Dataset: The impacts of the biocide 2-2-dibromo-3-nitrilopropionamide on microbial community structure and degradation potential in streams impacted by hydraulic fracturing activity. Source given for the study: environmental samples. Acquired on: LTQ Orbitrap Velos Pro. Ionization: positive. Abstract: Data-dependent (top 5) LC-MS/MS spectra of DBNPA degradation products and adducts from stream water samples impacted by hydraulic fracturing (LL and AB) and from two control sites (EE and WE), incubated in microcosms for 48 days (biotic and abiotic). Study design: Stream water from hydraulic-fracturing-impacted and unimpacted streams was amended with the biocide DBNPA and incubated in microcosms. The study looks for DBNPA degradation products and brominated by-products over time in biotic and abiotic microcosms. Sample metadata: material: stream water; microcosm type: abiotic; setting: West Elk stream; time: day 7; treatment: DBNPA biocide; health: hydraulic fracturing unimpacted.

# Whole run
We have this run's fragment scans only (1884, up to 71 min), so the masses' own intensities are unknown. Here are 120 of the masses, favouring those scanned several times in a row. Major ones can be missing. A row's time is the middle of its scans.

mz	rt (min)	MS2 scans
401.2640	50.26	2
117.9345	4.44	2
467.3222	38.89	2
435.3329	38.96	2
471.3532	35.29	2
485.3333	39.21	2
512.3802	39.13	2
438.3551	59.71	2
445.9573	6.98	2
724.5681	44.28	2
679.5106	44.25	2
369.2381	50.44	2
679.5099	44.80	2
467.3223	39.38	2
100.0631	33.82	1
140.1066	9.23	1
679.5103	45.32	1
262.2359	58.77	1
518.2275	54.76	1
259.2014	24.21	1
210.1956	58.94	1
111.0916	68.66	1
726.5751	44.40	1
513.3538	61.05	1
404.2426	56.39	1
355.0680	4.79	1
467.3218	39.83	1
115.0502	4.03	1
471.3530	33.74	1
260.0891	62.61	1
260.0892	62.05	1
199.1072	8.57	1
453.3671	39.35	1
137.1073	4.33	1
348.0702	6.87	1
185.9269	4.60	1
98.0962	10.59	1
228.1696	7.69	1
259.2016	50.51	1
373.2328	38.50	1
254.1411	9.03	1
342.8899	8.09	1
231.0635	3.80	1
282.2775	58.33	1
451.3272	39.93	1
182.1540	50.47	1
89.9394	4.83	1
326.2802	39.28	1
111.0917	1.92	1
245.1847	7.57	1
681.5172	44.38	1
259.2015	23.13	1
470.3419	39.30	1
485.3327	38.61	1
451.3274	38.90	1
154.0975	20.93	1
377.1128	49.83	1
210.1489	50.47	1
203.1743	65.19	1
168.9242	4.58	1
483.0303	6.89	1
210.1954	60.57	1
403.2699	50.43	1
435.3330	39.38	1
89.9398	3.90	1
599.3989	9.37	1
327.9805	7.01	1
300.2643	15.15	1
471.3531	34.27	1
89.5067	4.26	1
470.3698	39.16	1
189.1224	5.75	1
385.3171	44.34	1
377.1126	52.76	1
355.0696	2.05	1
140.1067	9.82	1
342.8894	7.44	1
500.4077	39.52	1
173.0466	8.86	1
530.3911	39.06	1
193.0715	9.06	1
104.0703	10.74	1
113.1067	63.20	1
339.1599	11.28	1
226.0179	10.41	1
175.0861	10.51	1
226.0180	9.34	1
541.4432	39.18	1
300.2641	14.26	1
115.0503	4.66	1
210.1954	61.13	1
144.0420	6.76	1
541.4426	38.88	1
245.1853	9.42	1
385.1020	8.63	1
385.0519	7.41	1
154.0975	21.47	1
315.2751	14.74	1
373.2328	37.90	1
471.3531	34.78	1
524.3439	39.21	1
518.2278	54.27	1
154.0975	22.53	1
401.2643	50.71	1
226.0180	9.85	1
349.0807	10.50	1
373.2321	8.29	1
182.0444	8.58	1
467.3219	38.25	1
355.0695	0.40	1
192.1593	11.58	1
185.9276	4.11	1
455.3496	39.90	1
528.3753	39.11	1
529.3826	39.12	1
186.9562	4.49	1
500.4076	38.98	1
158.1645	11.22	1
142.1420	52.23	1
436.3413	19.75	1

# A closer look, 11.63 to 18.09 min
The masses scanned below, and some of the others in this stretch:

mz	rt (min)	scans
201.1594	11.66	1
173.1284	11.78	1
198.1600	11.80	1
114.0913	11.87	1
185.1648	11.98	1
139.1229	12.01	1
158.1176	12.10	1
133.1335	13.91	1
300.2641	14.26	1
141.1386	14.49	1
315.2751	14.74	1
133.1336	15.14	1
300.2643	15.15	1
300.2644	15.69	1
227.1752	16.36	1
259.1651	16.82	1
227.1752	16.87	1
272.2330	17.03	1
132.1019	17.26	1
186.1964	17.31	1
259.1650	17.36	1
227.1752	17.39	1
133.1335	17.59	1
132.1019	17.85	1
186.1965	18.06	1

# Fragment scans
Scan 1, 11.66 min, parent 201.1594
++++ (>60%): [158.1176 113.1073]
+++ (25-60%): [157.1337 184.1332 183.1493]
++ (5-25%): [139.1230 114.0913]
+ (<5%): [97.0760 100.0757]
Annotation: Ion formula C10H21N2O2+; adduct and structure open. Estimated probability 0.99.
Peak assignments: m/z 184.1332 C10H18NO2+ (loss of NH3); m/z 183.1493 C10H19N2O+ (loss of H2O); m/z 158.1176 C8H16NO2+ (loss of C2H5N); m/z 157.1337 C8H17N2O+ (loss of C2H4O); m/z 139.1230 C8H15N2+ (loss of C2H6O2); m/z 114.0913 C6H12NO+ (loss of C4H9NO); m/z 113.1073 C6H13N2+ (loss of C4H8O2); m/z 100.0757 C5H10NO+; m/z 97.0760 C5H9N2+

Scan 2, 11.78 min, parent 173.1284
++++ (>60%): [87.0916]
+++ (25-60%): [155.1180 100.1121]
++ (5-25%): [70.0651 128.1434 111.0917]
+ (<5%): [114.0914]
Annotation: Likely formula C8H16N2O2 ([M+H]+, ion C8H17N2O2+). Estimated probability 0.93.
Peak assignments: m/z 155.1180 C8H15N2O+ (loss of H2O); m/z 114.0914 C6H12NO+ (loss of C2H5NO); m/z 111.0917 C6H11N2+ (loss of C2H6O2); m/z 100.1121 C6H14N+ (loss of C2H3NO2); m/z 87.0916 C4H11N2+ (loss of C4H6O2); m/z 70.0651 C4H8N+

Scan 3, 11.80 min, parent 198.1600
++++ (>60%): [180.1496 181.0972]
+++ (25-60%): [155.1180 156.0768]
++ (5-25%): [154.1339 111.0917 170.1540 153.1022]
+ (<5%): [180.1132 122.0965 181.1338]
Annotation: Ion formula C10H20N3O+; adduct and structure open. Estimated probability 0.96.
Peak assignments: m/z 181.1338 C10H17N2O+ (loss of NH3); m/z 180.1496 C10H18N3+ (loss of H2O); m/z 155.1180 C8H15N2O+ (loss of C2H5N); m/z 154.1339 C8H16N3+ (loss of C2H4O); m/z 153.1022 C8H13N2O+ (loss of C2H7N); m/z 122.0965 C8H12N+ (loss of C2H8N2O); m/z 111.0917 C6H11N2+ (loss of C4H9NO)

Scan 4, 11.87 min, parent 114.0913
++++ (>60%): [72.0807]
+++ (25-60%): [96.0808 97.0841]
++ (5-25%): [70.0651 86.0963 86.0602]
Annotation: Likely formula C6H11NO ([M+H]+, ion C6H12NO+). Estimated probability 0.97.
Peak assignments: m/z 96.0808 C6H10N+ (loss of H2O); m/z 86.0963 C5H12N+ (loss of CO); m/z 86.0602 C4H8NO+ (loss of C2H4); m/z 72.0807 C4H10N+ (loss of C2H2O); m/z 70.0651 C4H8N+ (loss of C2H4O)

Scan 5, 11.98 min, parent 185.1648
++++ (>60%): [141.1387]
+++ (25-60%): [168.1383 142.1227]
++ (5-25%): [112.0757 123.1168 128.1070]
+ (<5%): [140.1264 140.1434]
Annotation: Ion formula C10H21N2O+; adduct and structure open. Estimated probability 0.99.
Peak assignments: m/z 168.1383 C10H18NO+ (loss of NH3); m/z 142.1227 C8H16NO+ (loss of C2H5N); m/z 141.1387 C8H17N2+ (loss of C2H4O); m/z 140.1434 C9H18N+ (loss of CH3NO); m/z 128.1070 C7H14NO+ (loss of C3H7N); m/z 123.1168 C9H15+ (loss of CH6N2O); m/z 112.0757 C6H10NO+ (loss of C4H11N)

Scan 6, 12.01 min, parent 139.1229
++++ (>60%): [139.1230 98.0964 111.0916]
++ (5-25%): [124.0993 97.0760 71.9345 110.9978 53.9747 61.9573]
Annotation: Ion formula C8H15N2+; adduct and structure open. Estimated probability 1.00.
Peak assignments: m/z 139.1230 C8H15N2+ (precursor); m/z 111.0916 C6H11N2+ (loss of C2H4); m/z 98.0964 C6H12N+ (loss of C2H3N); m/z 97.0760 C5H9N2+ (loss of C3H6)

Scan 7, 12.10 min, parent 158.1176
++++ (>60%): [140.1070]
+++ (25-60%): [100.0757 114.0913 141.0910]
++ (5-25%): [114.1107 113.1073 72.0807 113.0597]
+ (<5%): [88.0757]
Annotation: Likely formula C8H15NO2 ([M+H]+, ion C8H16NO2+). Estimated probability 0.88.
Peak assignments: m/z 141.0910 C8H13O2+ (loss of NH3); m/z 140.1070 C8H14NO+ (loss of H2O); m/z 114.0913 C6H12NO+ (loss of C2H4O); m/z 113.0597 C6H9O2+ (loss of C2H7N); m/z 100.0757 C5H10NO+ (loss of C3H6O); m/z 88.0757 C4H10NO+ (loss of C4H6O); m/z 72.0807 C4H10N+ (loss of C4H6O2)

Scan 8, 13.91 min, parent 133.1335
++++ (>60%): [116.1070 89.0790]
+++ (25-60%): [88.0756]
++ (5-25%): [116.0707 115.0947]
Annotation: Likely formula C6H16N2O ([M+H]+, ion C6H17N2O+). Estimated probability 0.74. Likely class: Organonitrogen compounds.
Peak assignments: m/z 116.1070 C6H14NO+ (loss of NH3); m/z 88.0756 C4H10NO+ (loss of C2H7N)

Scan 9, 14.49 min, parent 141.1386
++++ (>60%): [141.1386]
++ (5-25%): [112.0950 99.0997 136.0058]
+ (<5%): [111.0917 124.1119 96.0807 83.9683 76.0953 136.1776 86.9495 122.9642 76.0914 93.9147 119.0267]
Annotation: Mass differences fit NH3 to 124.1119, C2H7N to 96.0807. Fragments with one fitting formula: 124.1119 C8H14N+, 111.0917 C6H11N2+, 96.0807 C6H10N+. No confident formula. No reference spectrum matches.

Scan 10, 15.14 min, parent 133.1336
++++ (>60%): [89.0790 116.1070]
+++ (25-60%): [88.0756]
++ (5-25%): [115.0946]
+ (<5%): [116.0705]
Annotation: Likely formula C6H16N2O ([M+H]+, ion C6H17N2O+). Estimated probability 0.73.
Peak assignments: m/z 116.1070 C6H14NO+ (loss of NH3); m/z 88.0756 C4H10NO+ (loss of C2H7N)

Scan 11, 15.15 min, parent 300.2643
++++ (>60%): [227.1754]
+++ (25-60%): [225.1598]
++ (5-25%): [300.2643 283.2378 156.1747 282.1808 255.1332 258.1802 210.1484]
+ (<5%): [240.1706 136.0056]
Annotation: Mass differences fit NH3 to 283.2378. Fragments with one fitting formula: 156.1747 C10H22N+. Tentative formulas, best first: C16H34N3O2+ 0.45. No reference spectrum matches.

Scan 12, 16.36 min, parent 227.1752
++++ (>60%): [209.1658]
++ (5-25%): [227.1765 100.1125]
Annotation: Likely formula C12H22N2O2 ([M+H]+, ion C12H23N2O2+). Estimated probability 0.80.
Peak assignments: m/z 227.1765 C12H23N2O2+ (precursor); m/z 209.1658 C12H21N2O+ (loss of H2O); m/z 100.1125 C6H14N+
Structure candidates for C12H22N2O2 [M+H]+, most likely first: 1,8-diazacyclotetradecane-2,7-dione, O=C1CCCCC(=O)NCCCCCCN1, p=0.12; not listed, p=0.88

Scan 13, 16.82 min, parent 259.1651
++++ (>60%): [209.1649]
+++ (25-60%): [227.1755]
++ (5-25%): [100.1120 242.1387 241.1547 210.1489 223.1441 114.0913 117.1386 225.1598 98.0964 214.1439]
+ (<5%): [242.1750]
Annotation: Likely formula C12H22N2O4 ([M+H]+, ion C12H23N2O4+).

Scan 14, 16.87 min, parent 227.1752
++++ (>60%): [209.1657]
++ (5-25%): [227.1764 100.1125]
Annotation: Likely formula C12H22N2O2 ([M+H]+, ion C12H23N2O2+). Estimated probability 0.80.
Peak assignments: m/z 227.1764 C12H23N2O2+ (precursor); m/z 209.1657 C12H21N2O+ (loss of H2O); m/z 100.1125 C6H14N+
Structure candidates for C12H22N2O2 [M+H]+, most likely first: 1,8-diazacyclotetradecane-2,7-dione, O=C1CCCCC(=O)NCCCCCCN1, p=0.12; not listed, p=0.88

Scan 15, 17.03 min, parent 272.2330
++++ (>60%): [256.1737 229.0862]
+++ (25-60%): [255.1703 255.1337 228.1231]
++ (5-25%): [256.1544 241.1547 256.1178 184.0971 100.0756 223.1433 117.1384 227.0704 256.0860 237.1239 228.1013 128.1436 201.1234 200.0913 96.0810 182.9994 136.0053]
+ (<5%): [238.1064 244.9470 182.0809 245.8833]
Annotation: Ion formula C14H30N3O2+; adduct and structure open. This scan alone may not settle the call. Some main peaks are unassigned, so the spectrum may be mixed.

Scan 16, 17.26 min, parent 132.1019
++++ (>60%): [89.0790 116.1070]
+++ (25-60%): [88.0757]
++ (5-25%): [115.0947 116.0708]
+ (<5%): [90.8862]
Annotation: Likely formula C6H13NO2 ([M+H]+, ion C6H14NO2+).

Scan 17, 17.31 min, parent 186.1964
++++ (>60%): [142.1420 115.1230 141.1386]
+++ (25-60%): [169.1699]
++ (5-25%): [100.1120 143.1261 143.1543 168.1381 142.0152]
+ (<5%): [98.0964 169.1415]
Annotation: Likely formula C10H23N3 ([M+H]+, ion C10H24N3+). Estimated probability 0.91.
Peak assignments: m/z 169.1699 C10H21N2+ (loss of NH3); m/z 143.1543 C8H19N2+ (loss of C2H5N); m/z 141.1386 C8H17N2+ (loss of C2H7N); m/z 115.1230 C6H15N2+ (loss of C4H9N); m/z 100.1120 C6H14N+ (loss of C4H10N2); m/z 98.0964 C6H12N+ (loss of C4H12N2)

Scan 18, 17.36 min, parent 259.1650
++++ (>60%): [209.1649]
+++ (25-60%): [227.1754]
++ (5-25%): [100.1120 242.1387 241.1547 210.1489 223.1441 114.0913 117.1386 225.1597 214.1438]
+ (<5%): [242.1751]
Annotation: Likely formula C12H22N2O4 ([M+H]+, ion C12H23N2O4+).

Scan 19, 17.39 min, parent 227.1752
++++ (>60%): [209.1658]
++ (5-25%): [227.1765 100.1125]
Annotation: Likely formula C12H22N2O2 ([M+H]+, ion C12H23N2O2+). Estimated probability 0.80.
Peak assignments: m/z 227.1765 C12H23N2O2+ (precursor); m/z 209.1658 C12H21N2O+ (loss of H2O); m/z 100.1125 C6H14N+
Structure candidates for C12H22N2O2 [M+H]+, most likely first: 1,8-diazacyclotetradecane-2,7-dione, O=C1CCCCC(=O)NCCCCCCN1, p=0.12; not listed, p=0.88

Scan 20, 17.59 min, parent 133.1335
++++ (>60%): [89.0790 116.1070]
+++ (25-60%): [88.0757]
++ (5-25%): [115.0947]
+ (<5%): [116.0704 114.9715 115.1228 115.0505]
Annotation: Likely formula C6H16N2O ([M+H]+, ion C6H17N2O+). Estimated probability 0.74. Likely class: Organonitrogen compounds.
Peak assignments: m/z 116.1070 C6H14NO+ (loss of NH3); m/z 115.1228 C6H15N2+ (loss of H2O); m/z 88.0757 C4H10NO+ (loss of C2H7N)

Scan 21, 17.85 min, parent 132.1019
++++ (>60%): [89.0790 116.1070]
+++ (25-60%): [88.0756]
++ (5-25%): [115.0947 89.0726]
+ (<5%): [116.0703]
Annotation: Likely formula C6H13NO2 ([M+H]+, ion C6H14NO2+).

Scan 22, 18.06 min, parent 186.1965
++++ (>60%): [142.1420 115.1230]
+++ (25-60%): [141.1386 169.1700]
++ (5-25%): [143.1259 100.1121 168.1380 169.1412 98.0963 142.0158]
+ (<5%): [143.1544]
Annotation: Likely formula C10H23N3 ([M+H]+, ion C10H24N3+). Estimated probability 0.91.
Peak assignments: m/z 169.1700 C10H21N2+ (loss of NH3); m/z 143.1544 C8H19N2+ (loss of C2H5N); m/z 141.1386 C8H17N2+ (loss of C2H7N); m/z 115.1230 C6H15N2+ (loss of C4H9N); m/z 100.1121 C6H14N+ (loss of C4H10N2); m/z 98.0963 C6H12N+ (loss of C4H12N2)

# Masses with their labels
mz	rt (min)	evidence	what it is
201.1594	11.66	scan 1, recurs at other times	C10H21N2O2+ (perhaps background, or a peak's tail)
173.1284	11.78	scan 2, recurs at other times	probably C8H16N2O2 [M+H]+ (perhaps background, or a peak's tail)
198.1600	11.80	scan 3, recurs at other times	C10H20N3O+ (perhaps background, or a peak's tail)
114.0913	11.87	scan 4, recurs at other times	probably C6H11NO [M+H]+ (perhaps background, or a peak's tail)
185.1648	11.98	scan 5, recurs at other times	C10H21N2O+ (perhaps background, or a peak's tail)
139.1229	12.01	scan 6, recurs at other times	C8H15N2+ (perhaps background, or a peak's tail)
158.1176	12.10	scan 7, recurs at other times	probably C8H15NO2 [M+H]+ (perhaps background, or a peak's tail)
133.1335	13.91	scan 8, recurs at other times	probably C6H16N2O [M+H]+ (perhaps background, or a peak's tail)
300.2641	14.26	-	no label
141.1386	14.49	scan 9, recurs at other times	no label (perhaps background, or a peak's tail)
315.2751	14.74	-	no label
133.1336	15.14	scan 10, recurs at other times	probably C6H16N2O [M+H]+ (perhaps background, or a peak's tail)
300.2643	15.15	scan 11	no label
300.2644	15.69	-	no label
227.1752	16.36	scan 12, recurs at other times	probably C12H22N2O2 [M+H]+ (perhaps background, or a peak's tail)
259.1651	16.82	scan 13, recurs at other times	probably C12H22N2O4 [M+H]+ (perhaps background, or a peak's tail)
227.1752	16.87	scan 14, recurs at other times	probably C12H22N2O2 [M+H]+ (perhaps background, or a peak's tail)
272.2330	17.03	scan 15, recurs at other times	probably C14H30N3O2+ (the spectrum may be mixed) (perhaps background, or a peak's tail)
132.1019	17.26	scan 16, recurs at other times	probably C6H13NO2 [M+H]+ (perhaps background, or a peak's tail)
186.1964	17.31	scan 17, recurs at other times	probably C10H23N3 [M+H]+ (perhaps background, or a peak's tail)
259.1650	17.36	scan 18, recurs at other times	probably C12H22N2O4 [M+H]+ (perhaps background, or a peak's tail)
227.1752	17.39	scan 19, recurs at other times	probably C12H22N2O2 [M+H]+ (perhaps background, or a peak's tail)
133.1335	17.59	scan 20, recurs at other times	probably C6H16N2O [M+H]+ (perhaps background, or a peak's tail)
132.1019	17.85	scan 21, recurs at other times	probably C6H13NO2 [M+H]+ (perhaps background, or a peak's tail)
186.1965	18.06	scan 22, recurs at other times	probably C10H23N3 [M+H]+ (perhaps background, or a peak's tail)